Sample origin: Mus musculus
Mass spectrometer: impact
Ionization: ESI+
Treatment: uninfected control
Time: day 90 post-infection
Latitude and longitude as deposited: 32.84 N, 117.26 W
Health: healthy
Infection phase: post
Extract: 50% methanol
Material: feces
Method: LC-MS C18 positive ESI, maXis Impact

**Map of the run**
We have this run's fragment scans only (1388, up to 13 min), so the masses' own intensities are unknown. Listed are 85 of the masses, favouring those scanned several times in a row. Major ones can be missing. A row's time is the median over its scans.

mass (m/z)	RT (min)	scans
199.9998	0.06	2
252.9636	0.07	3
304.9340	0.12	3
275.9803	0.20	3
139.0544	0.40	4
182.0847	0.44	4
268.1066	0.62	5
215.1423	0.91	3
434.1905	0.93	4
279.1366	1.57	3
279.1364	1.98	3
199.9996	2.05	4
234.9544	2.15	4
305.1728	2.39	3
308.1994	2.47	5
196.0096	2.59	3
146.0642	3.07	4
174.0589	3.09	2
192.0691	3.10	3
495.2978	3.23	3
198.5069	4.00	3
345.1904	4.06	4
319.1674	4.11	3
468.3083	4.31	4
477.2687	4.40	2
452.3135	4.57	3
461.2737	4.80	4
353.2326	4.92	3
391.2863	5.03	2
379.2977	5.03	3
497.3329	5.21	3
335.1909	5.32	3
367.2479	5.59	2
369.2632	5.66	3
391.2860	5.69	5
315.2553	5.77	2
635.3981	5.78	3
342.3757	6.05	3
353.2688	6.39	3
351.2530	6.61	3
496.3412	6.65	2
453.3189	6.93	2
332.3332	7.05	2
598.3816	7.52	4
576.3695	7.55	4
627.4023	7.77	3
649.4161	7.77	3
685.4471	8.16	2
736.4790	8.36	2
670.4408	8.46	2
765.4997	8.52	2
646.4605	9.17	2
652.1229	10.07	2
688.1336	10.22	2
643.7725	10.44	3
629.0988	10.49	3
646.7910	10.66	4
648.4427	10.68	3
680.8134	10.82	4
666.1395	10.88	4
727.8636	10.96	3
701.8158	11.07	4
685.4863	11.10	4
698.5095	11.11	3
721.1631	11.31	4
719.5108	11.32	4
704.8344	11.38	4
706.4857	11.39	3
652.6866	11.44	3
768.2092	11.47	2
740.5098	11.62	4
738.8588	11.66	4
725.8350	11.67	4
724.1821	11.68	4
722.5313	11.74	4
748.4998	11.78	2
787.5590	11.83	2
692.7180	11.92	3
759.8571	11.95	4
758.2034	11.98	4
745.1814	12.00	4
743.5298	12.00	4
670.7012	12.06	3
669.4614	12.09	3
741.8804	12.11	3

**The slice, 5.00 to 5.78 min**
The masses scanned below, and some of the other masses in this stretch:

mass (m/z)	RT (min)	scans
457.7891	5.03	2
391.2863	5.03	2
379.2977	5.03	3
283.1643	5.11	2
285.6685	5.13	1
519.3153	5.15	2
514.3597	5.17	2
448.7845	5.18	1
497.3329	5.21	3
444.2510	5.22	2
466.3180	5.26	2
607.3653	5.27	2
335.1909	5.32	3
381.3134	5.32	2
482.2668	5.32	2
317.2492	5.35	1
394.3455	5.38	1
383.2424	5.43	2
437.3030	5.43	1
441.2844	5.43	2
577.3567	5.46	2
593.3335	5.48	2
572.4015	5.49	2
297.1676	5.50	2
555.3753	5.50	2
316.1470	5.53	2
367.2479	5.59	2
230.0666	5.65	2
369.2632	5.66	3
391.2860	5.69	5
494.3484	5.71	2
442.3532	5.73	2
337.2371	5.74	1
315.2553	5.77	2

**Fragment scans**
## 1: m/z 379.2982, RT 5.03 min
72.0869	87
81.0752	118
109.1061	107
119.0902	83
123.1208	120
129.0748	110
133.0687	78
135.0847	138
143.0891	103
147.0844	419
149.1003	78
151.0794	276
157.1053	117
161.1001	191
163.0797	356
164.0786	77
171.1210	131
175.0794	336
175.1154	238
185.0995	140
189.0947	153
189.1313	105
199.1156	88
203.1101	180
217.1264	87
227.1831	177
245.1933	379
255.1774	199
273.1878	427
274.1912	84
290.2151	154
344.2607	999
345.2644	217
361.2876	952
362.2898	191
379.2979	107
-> Tentative composition C22H39N2O3+. This scan alone may not settle the call. Much of the strong signal is not assigned to this ion.

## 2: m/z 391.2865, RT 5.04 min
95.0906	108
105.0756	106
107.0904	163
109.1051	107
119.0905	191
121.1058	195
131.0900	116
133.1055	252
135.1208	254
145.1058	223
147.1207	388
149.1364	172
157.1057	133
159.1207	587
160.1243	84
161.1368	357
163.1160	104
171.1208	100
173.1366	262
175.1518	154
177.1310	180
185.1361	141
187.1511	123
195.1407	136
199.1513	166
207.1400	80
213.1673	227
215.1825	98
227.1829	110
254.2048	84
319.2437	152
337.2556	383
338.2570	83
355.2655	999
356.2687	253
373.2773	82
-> Ion formula C24H39O4+; adduct and structure open. This scan alone may not settle the call. Much of the strong signal is not assigned to this ion.

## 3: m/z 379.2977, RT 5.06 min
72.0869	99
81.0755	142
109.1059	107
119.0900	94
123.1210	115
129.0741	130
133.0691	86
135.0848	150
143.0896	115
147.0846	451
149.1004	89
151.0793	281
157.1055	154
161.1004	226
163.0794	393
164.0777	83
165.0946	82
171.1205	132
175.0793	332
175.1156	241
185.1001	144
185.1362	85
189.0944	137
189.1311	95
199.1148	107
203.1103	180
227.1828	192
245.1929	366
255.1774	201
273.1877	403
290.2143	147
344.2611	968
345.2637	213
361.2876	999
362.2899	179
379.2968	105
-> Tentative composition C22H39N2O3+. This scan alone may not settle the call. Much of the strong signal is not assigned to this ion.

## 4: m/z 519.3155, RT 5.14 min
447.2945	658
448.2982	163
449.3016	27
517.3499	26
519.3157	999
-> Tentative composition C24H48NaO10+. This ion alone may not settle the call. (p = 0.74)

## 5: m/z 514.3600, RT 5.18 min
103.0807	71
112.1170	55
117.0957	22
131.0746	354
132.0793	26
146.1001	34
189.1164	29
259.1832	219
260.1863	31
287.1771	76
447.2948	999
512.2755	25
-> Tentative composition C24H52NO10+. This scan alone may not settle the call. (p = 0.75).
Peaks: m/z 447.2948 C23H43O8+

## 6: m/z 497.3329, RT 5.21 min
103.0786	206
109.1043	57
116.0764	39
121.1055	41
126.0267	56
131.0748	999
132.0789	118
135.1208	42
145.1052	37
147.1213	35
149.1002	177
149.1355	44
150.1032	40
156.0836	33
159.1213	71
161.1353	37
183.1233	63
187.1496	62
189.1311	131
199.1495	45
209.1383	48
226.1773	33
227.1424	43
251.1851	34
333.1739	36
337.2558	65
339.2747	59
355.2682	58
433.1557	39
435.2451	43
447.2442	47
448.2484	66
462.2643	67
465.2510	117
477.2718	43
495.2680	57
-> Tentative composition C24H49O10+. This ion alone may not settle the call. Much of the strong signal is not assigned to this ion.

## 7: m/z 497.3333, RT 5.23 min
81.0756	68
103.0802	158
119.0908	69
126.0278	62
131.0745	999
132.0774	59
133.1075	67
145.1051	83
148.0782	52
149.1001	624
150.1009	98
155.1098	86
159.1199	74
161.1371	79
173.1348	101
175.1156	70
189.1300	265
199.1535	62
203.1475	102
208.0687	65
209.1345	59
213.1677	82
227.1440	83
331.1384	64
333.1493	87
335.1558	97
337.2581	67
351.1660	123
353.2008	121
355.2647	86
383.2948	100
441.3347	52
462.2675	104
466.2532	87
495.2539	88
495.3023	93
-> Tentative composition C24H49O10+. This ion alone may not settle the call. Much of the strong signal is not assigned to this ion.

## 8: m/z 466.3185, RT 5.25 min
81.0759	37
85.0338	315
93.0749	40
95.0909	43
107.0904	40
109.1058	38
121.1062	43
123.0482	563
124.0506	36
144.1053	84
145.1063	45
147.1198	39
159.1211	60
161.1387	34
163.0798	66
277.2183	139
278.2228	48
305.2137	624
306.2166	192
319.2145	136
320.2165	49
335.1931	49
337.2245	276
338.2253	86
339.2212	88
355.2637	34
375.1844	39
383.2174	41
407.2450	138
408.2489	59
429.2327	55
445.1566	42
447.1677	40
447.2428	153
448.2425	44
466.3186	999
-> C26H44NO6+; most likely C26H43NO6 as [M+H]+. No structure assigned.

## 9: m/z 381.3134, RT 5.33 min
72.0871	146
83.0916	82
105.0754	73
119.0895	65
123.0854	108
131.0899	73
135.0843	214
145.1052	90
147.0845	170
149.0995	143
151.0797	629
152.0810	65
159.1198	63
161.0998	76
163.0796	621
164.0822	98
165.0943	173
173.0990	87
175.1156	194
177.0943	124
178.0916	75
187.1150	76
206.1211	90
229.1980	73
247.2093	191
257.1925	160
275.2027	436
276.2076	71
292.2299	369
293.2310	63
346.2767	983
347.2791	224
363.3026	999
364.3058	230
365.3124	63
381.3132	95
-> Tentative composition C22H41N2O3+. This scan alone may not settle the call.

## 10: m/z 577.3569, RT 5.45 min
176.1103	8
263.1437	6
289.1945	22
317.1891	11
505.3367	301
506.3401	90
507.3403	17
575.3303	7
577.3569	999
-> C27H54NaO11+; most likely C27H54O11 as [M+Na]+. No structure assigned. (p = 0.82) Likely class: Organooxygen compounds. This ion alone may not settle the call.

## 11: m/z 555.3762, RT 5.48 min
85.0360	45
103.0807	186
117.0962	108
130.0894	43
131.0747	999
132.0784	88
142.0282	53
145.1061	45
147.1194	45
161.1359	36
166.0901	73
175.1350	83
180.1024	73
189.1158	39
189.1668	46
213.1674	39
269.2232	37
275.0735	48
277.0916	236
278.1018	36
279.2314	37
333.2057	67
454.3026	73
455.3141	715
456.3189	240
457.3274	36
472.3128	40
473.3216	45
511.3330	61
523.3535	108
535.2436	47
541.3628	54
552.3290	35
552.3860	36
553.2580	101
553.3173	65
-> Elutes with scan 10, and together they fit one molecule, C27H54O11, as [M+Na]+ there and [M+H]+ here. So this ion is probably C27H55O11+.

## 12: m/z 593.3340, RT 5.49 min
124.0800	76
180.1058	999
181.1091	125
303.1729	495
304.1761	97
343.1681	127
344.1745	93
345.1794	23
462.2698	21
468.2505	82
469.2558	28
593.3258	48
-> Comes out with scan 10, and the two masses fit one molecule, C27H54O11, as [M+Na]+ there and [M+K]+ here. Without that clue: Ion formula C33H45N4O6+; adduct and structure open.

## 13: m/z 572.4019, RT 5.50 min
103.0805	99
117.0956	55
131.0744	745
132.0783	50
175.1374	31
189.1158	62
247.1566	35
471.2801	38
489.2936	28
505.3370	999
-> Elutes with scan 10, and the two masses fit one molecule, C27H54O11, as [M+Na]+ there and [M+NH4]+ here. The ion is then C27H58NO11+.
Peaks: m/z 505.3370 C26H49O9+

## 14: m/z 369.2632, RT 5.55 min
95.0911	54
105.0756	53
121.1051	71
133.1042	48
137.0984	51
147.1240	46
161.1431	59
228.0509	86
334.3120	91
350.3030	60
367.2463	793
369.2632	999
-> Tentative composition C21H37O5+. This scan alone may not settle the call.

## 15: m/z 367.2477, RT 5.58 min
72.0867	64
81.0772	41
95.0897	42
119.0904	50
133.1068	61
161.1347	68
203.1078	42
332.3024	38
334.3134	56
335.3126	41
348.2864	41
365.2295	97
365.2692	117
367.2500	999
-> Tentative composition C19H36NaO5+. This ion alone may not settle the call.

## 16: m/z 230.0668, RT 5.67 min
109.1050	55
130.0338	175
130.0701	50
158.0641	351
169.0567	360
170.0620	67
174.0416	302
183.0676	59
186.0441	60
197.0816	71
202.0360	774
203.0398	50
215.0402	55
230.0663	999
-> Ion formula C13H12NOS+; adduct and structure open.

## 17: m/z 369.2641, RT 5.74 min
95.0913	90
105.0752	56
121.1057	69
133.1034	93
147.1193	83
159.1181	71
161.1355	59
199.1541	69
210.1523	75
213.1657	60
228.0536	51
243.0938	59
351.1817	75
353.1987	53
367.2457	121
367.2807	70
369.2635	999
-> Tentative composition C21H37O5+. This scan alone may not settle the call.

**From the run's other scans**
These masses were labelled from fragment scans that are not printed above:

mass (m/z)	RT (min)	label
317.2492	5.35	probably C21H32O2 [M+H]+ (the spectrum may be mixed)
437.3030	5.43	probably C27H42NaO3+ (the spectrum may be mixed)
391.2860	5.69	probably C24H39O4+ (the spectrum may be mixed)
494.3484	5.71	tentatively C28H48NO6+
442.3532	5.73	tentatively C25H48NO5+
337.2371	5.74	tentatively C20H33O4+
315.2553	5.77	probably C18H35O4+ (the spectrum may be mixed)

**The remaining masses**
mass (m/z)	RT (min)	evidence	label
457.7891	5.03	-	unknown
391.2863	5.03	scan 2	probably C24H39O4+ (the spectrum may be mixed)
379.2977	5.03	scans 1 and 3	tentatively C22H39N2O3+ (the spectrum may be mixed)
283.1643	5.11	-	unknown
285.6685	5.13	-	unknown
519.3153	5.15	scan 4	tentatively C24H48NaO10+
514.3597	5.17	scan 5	tentatively C24H52NO10+
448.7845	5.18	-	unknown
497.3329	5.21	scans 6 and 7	tentatively C24H49O10+ (the spectrum may be mixed)
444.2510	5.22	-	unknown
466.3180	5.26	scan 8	probably C26H43NO6 [M+H]+
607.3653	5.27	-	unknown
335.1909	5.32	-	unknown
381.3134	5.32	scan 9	tentatively C22H41N2O3+
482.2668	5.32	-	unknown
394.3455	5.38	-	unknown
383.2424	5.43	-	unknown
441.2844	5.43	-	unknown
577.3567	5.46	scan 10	probably C27H54O11 [M+Na]+
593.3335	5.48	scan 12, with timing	probably C33H45N4O6+, though it may just be [M+K]+ of the molecule that gives 577.3567 (C27H54O11)
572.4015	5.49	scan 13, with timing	probably [M+NH4]+ of the molecule that gives 577.3567 (C27H54O11)
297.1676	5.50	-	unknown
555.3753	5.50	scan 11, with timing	probably [M+H]+ of the molecule that gives 577.3567 (C27H54O11)
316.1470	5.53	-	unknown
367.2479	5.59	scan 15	tentatively C19H36NaO5+
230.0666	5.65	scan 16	probably C13H12NOS+
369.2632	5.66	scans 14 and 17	tentatively C21H37O5+

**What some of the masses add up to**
- At 5.46 min, 3 masses probably come from one molecule, C27H54O11: 577.3567 [M+Na]+, 555.3753 [M+H]+ and 572.4015 [M+NH4]+.